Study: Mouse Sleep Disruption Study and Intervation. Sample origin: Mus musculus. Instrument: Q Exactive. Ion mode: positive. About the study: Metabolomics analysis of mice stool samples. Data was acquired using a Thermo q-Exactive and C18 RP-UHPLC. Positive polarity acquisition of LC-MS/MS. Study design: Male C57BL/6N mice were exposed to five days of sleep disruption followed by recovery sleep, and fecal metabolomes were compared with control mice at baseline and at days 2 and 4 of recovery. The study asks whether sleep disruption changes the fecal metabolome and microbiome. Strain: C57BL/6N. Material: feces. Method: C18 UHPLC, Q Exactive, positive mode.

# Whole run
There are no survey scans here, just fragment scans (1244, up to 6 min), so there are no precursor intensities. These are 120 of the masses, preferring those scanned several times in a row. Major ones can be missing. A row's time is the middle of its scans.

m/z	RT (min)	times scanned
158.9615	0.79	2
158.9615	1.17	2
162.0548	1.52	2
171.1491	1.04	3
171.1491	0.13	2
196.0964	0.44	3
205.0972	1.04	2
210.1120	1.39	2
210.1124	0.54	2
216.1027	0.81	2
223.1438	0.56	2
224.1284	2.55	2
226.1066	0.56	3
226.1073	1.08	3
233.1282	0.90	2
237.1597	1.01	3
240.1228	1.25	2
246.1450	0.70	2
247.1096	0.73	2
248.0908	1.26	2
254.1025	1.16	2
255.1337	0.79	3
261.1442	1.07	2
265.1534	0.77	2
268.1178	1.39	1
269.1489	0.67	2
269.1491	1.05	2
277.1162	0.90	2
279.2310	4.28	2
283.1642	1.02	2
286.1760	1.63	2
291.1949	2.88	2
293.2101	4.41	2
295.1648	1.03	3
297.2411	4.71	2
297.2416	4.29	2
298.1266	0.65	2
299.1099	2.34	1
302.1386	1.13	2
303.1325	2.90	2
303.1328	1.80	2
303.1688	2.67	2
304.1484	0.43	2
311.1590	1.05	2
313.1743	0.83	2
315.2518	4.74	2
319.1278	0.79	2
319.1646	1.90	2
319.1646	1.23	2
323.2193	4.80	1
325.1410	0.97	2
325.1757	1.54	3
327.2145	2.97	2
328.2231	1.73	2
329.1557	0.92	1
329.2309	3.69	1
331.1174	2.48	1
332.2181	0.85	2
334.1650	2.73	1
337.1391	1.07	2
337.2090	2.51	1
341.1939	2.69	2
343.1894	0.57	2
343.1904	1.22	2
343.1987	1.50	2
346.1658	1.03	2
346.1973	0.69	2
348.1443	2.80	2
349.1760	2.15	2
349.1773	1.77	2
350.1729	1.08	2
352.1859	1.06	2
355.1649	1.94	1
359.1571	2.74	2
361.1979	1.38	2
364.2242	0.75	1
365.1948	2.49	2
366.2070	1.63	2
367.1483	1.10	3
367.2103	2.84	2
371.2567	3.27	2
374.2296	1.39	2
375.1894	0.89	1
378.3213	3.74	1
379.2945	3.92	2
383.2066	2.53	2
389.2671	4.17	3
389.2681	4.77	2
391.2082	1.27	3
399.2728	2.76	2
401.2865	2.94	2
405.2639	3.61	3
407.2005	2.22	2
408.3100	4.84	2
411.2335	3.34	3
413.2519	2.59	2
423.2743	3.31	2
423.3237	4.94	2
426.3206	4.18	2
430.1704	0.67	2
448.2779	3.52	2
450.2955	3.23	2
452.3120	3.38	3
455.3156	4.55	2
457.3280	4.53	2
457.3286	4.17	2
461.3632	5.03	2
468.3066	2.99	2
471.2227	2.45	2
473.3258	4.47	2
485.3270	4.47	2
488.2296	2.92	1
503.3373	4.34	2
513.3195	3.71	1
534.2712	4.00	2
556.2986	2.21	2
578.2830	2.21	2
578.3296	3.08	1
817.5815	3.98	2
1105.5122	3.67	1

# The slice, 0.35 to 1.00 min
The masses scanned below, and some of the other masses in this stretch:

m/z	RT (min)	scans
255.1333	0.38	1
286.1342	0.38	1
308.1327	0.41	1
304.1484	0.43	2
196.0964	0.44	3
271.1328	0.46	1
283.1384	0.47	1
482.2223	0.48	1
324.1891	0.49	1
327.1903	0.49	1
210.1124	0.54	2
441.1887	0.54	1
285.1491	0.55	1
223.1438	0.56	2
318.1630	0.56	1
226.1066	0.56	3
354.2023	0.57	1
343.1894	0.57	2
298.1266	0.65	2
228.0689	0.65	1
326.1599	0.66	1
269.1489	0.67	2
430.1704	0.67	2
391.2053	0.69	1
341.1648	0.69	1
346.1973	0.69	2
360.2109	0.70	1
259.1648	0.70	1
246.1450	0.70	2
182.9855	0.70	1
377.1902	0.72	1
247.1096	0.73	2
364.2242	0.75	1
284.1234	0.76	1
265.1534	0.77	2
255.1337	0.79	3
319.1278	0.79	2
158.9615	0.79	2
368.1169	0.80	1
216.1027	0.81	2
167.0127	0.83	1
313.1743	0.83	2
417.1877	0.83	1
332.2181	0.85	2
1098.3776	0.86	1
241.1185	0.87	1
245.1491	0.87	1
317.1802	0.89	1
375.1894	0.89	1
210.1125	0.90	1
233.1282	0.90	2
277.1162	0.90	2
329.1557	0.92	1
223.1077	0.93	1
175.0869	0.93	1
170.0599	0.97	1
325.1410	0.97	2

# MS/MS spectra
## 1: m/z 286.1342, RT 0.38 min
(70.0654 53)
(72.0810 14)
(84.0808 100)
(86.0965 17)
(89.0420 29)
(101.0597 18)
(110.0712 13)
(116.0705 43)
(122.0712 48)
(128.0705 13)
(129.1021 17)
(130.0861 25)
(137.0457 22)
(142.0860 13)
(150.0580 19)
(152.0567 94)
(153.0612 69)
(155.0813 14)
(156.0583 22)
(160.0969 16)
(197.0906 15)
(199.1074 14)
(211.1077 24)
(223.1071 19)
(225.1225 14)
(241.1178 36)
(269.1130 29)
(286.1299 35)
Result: Fragments with one fitting formula: 86.0965 C5H12N+, 84.0808 C5H10N+, 72.0810 C4H10N+, 70.0654 C4H8N+.

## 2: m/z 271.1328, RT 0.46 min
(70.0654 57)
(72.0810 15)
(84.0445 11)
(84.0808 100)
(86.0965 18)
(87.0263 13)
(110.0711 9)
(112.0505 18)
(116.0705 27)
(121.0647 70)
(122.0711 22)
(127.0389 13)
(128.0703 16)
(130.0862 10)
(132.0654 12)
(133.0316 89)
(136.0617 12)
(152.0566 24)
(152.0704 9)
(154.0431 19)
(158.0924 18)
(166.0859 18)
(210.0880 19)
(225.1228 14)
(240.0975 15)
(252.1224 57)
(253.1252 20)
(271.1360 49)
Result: Fragments with one fitting formula: 86.0965 C5H12N+, 84.0808 C5H10N+, 84.0445 C4H6NO+, 72.0810 C4H10N+, 70.0654 C4H8N+.

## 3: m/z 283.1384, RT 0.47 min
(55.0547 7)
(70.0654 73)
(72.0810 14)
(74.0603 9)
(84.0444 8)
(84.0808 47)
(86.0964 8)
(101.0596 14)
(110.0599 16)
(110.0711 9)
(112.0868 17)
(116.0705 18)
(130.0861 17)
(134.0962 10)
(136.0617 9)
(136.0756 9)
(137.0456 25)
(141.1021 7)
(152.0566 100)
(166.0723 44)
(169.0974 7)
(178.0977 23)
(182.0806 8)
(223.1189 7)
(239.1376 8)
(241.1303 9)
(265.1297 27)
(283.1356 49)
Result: Fragments with one fitting formula: 116.0705 C5H10NO2+, 84.0808 C5H10N+, 74.0603 C3H8NO+, 72.0810 C4H10N+, 70.0654 C4H8N+.

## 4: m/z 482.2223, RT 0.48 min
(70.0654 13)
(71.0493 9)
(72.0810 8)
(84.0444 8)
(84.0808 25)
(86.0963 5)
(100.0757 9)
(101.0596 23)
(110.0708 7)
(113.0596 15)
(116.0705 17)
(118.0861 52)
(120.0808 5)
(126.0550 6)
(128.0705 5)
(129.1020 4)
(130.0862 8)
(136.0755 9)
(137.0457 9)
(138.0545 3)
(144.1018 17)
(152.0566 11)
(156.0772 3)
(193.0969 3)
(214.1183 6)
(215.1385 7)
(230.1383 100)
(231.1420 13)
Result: Fragments with one fitting formula: 118.0861 C5H12NO2+, 116.0705 C5H10NO2+, 84.0808 C5H10N+, 84.0444 C4H6NO+, 70.0654 C4H8N+.

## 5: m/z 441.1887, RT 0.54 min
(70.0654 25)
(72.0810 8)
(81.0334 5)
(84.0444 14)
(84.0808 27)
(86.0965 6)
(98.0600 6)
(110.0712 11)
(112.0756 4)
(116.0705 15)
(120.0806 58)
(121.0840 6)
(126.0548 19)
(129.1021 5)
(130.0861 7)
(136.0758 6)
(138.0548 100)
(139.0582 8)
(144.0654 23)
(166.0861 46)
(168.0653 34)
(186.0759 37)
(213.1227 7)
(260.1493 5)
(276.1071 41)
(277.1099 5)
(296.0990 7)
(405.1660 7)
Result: Fragments: 276.1071 C11H18NO7+, 186.0759 C8H12NO4+, 168.0653 C8H10NO3+, 166.0861 C9H12NO2+, 138.0548 C7H8NO2+, 120.0806 C8H10N+. Ion C20H29N2O9+, likely [M+H]+ of C20H28N2O9; structure open.

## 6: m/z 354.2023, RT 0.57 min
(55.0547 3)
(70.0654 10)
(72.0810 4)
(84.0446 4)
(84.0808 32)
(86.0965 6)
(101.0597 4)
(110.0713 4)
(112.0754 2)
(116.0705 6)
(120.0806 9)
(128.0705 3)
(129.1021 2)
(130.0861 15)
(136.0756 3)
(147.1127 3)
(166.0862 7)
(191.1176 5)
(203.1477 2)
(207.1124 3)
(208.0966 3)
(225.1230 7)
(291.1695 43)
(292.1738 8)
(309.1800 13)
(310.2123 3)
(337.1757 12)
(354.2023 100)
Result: Peaks explained: 337.1757 C17H25N2O5+, 309.1800 C16H25N2O4+, 291.1695 C16H23N2O3+, 120.0806 C8H10N+, 84.0808 C5H10N+, 70.0654 C4H8N+. Tentative composition C17H28N3O5+.

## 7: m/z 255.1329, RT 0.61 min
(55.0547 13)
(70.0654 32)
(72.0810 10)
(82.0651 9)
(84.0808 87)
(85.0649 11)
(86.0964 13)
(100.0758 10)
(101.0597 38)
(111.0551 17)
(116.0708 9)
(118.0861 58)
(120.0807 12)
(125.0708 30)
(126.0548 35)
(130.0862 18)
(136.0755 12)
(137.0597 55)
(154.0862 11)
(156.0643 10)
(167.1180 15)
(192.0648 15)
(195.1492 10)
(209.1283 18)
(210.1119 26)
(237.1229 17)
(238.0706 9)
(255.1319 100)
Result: Assigned ions: 137.0597 C8H9O2+, 118.0861 C5H12NO2+, 84.0808 C5H10N+. Tentative composition C12H19N2O4+.

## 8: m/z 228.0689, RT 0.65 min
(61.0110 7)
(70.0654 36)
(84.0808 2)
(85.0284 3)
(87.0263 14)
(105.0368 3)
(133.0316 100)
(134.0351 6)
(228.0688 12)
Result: Peaks explained: 133.0316 C5H9O2S+, 87.0263 C4H7S+, 70.0654 C4H8N+, 61.0110 C2H5S+. Tentative composition C10H14NO3S+.
Candidates for C10H14NO3S [M]+, with the chance of each:
  0.17 CSCCC(C(=O)O)[n+]1cccc(O)c1 (in silico)
  0.83 not listed

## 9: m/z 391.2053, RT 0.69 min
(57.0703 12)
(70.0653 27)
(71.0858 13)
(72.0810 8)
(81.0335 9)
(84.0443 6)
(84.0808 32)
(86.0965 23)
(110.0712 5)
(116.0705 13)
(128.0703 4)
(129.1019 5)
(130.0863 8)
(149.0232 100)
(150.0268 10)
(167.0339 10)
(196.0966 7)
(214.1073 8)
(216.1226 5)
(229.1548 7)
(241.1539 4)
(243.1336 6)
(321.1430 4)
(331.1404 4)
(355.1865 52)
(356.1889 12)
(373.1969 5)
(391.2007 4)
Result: Ion C17H31N2O8+, likely [M+H]+ of C17H30N2O8; structure open. This scan alone may not settle the call.

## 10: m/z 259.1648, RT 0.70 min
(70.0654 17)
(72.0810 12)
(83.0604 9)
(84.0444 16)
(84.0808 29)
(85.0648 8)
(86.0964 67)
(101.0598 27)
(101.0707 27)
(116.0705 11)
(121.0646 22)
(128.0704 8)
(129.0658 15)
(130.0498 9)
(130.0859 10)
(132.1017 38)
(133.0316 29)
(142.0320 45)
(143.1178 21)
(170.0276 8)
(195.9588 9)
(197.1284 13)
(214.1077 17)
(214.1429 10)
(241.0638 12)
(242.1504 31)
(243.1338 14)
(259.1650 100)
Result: Assigned ions: 132.1017 C6H14NO2+, 86.0964 C5H12N+. Tentative composition C12H23N2O4+.

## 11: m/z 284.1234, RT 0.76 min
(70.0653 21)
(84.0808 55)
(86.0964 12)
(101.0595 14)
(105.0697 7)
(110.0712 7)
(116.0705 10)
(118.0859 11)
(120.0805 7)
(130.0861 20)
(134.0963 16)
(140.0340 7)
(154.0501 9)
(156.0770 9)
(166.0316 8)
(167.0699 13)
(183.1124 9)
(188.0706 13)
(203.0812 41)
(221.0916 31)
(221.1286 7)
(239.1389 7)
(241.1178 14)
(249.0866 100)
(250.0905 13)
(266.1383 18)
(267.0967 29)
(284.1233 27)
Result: Fragments: 267.0967 C12H15N2O5+, 249.0866 C12H13N2O4+, 221.0916 C11H13N2O3+, 203.0812 C11H11N2O2+, 84.0808 C5H10N+, 70.0653 C4H8N+. Composition C12H18N3O5+; not identified further.

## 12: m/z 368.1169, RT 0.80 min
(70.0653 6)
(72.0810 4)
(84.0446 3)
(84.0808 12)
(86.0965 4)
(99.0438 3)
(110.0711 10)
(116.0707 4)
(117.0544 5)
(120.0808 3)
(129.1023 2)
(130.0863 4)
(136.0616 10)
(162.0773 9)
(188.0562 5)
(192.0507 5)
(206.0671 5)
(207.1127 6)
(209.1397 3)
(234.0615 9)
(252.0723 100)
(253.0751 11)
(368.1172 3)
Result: Peaks explained: 252.0723 C9H10N5O4+, 84.0808 C5H10N+. Ion C14H18N5O7+, likely [M+H]+ of C14H17N5O7; structure open. Likely class: Purine nucleosides.
Candidates for C14H17N5O7 [M+H]+, with the chance of each:
  0.21 O=C(O)CC(Nc1ncnc2c1ncn2C1CC(O)C(CO)O1)C(=O)O (in silico)
  0.79 not listed

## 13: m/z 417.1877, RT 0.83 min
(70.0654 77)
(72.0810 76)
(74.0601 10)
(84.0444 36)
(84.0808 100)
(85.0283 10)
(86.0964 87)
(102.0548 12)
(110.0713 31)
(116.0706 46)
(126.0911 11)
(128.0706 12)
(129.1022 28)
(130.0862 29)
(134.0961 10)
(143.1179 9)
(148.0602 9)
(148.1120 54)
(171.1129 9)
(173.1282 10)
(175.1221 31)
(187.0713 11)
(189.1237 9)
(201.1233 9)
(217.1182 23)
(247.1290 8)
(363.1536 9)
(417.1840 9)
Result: Fragments with one fitting formula: 148.1120 C10H14N+, 86.0964 C5H12N+, 84.0808 C5H10N+, 72.0810 C4H10N+, 70.0654 C4H8N+.

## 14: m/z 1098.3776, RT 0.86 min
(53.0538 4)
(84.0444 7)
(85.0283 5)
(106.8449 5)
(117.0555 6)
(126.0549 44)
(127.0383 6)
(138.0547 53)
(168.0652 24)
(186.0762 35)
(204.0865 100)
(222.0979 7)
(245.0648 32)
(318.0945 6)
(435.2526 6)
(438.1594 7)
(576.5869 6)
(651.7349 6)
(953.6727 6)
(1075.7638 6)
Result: Fragments with one fitting formula: 117.0555 C5H9O3+, 85.0283 C4H5O2+, 84.0444 C4H6NO+.

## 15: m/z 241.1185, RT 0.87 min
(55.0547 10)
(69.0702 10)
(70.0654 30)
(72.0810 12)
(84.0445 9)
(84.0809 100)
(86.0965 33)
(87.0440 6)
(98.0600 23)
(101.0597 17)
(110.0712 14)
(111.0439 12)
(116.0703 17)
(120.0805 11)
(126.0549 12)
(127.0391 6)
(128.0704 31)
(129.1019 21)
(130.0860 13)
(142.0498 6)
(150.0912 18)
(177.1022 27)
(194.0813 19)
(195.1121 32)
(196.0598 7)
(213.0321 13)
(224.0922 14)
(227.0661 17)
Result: Fragment formulas: 195.1121 C10H15N2O2+, 86.0965 C5H12N+, 84.0809 C5H10N+. Ion C11H17N2O4+, likely [M+H]+ of C11H16N2O4; structure open. Likely class: Carboxylic acids and derivatives.

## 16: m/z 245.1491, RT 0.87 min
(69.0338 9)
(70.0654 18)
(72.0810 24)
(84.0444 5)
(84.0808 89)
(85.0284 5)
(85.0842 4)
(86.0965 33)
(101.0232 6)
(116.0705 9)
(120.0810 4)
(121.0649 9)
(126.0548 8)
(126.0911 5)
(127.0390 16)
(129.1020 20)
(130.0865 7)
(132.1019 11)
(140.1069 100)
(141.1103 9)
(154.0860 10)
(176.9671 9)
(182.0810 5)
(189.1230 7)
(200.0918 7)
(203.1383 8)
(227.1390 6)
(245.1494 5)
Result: Assigned ions: 140.1069 C8H14NO+, 86.0965 C5H12N+, 84.0808 C5H10N+, 72.0810 C4H10N+. Ion C11H21N2O4+, likely [M+H]+ of C11H20N2O4; structure open. Likely class: Carboxylic acids and derivatives.
Candidates for C11H20N2O4 [M+H]+, with the chance of each:
  0.15 2-acetamido-6-(propanoylamino)hexanoic acid, CCC(=O)NCCCCC(NC(C)=O)C(=O)O (in silico)
  0.03 CCC(=O)NC(CCCCNC(C)=O)C(=O)O (in silico)
  0.82 not listed

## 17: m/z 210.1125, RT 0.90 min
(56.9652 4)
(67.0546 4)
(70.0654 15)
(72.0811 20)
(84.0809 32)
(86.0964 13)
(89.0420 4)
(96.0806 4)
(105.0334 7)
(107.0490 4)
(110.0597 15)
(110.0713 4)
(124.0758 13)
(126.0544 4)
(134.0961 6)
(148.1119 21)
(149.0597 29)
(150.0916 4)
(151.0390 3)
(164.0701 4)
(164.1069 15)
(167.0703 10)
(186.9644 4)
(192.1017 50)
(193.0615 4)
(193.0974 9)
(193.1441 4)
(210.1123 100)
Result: Peaks explained: 192.1017 C11H14NO2+, 149.0597 C9H9O2+, 148.1119 C10H14N+, 110.0597 C6H8NO+, 84.0809 C5H10N+, 72.0811 C4H10N+. Ion C11H16NO3+, likely [M+H]+ of C11H15NO3; structure open.

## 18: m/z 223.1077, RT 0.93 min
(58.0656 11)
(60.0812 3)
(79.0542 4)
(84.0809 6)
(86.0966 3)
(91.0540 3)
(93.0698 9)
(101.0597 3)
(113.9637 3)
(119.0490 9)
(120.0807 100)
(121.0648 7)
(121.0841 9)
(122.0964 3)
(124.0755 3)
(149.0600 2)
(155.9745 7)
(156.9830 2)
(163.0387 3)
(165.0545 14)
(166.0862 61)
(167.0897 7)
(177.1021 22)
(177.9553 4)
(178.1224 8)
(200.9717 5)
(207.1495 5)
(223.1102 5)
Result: Appears at about the same time as scan 15, and together they fit one molecule, C11H16N2O4, as [M+H]+ there and [M+H-H2O]+ here. That would make the ion C11H15N2O3+.
Candidates for C11H14N2O3 [M+H]+, with the chance of each:
  0.11 Glycyl-phenylalanine, NCC(=O)NC(Cc1ccccc1)C(=O)O
  0.89 not listed

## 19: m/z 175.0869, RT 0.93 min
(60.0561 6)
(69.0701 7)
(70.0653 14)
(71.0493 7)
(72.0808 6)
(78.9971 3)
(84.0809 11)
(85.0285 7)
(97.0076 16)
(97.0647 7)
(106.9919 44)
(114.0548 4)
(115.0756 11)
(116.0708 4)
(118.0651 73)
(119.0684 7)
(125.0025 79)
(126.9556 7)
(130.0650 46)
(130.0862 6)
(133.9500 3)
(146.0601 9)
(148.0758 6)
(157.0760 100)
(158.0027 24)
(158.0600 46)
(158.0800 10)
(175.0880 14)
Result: Fragments: 158.0600 C10H8NO+, 157.0760 C10H9N2+, 130.0650 C9H8N+, 118.0651 C8H8N+. [M+H]+ of C10H10N2O; best candidate, uncertain: 2-amino-1-(1H-indol-3-yl)ethanone, NCC(=O)c1c[nH]c2ccccc12.
Candidates for C10H10N2O [M+H]+, with the chance of each:
  0.62 2-amino-1-(1H-indol-3-yl)ethanone, NCC(=O)c1c[nH]c2ccccc12
  0.38 not listed

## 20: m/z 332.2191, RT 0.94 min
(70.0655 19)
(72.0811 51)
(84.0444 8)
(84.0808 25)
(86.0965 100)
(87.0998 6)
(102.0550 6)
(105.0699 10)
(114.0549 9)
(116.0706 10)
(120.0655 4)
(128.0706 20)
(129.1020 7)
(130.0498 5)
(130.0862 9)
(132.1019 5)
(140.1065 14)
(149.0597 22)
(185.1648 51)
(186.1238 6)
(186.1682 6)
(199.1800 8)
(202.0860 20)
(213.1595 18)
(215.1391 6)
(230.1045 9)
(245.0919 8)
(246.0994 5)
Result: Fragment formulas: 185.1648 C10H21N2O+, 86.0965 C5H12N+, 84.0808 C5H10N+, 72.0811 C4H10N+. Ion C15H30N3O5+, likely [M+H]+ of C15H29N3O5; structure open.

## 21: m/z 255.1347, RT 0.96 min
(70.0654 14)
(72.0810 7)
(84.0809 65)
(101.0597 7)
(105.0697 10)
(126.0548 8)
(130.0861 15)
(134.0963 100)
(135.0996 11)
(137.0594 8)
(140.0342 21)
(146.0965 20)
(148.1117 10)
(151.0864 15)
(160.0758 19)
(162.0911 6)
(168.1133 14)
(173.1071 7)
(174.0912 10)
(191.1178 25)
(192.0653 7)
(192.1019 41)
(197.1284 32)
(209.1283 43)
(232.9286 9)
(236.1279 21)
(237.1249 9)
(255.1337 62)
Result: Assigned ions: 209.1283 C11H17N2O2+, 197.1284 C10H17N2O2+, 192.1019 C11H14NO2+, 191.1178 C11H15N2O+, 134.0963 C9H12N+, 84.0809 C5H10N+. Ion C12H19N2O4+, likely [M+H]+ of C12H18N2O4; structure open.
Candidates for C12H18N2O4 [M+H]+, with the chance of each:
  0.09 pyrraline, NC(CCCCn1c(C=O)ccc1CO)C(=O)O
  0.05 NC(CCCCn1cccc1C(=O)CO)C(=O)O (in silico)
  0.86 not listed

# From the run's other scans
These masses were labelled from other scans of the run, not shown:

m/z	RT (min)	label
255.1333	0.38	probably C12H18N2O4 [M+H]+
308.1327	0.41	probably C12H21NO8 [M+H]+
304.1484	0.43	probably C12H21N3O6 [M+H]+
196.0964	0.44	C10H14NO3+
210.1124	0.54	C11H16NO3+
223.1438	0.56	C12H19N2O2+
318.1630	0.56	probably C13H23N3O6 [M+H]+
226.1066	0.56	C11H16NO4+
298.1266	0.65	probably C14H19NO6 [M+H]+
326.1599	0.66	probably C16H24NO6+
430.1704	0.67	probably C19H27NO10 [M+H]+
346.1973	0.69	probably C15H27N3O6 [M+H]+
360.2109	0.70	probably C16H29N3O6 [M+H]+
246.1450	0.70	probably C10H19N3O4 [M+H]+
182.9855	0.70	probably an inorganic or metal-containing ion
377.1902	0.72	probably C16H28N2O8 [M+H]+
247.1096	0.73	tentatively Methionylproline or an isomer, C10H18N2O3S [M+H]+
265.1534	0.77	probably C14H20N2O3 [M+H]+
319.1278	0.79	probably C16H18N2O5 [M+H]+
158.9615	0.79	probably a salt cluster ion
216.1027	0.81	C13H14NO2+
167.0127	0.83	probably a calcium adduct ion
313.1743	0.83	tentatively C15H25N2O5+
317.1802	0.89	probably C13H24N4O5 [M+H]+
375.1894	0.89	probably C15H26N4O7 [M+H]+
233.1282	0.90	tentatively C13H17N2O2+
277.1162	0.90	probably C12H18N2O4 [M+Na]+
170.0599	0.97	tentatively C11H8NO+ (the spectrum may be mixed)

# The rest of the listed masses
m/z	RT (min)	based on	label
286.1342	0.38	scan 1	not assigned
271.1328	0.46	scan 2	not assigned
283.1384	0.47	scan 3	not assigned
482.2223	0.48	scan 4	not assigned
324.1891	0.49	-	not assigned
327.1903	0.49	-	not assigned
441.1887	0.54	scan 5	probably C20H28N2O9 [M+H]+
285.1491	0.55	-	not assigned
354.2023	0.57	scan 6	tentatively C17H28N3O5+
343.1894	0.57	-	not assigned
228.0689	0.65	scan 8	tentatively C10H14NO3S+
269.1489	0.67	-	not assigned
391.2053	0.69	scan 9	probably C17H30N2O8 [M+H]+
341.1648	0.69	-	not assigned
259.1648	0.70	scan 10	tentatively C12H23N2O4+
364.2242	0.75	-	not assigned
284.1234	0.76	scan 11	C12H18N3O5+
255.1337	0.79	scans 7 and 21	probably C12H18N2O4 [M+H]+
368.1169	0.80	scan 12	probably C14H17N5O7 [M+H]+
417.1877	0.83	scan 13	not assigned
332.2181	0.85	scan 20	probably C15H29N3O5 [M+H]+
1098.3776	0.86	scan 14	not assigned
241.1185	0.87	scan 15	probably C11H16N2O4 [M+H]+
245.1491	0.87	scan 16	probably C11H20N2O4 [M+H]+
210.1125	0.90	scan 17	probably C11H15NO3 [M+H]+
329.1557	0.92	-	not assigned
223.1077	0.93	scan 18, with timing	probably [M+H-H2O]+ of the molecule that gives 241.1185 (C11H16N2O4)
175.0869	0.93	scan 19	tentatively 2-amino-1-(1H-indol-3-yl)ethanone, C10H10N2O [M+H]+
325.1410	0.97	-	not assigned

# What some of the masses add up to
- At 0.87 min, 2 masses probably come from one molecule, C11H16N2O4: 241.1185 [M+H]+ and 223.1077 [M+H-H2O]+.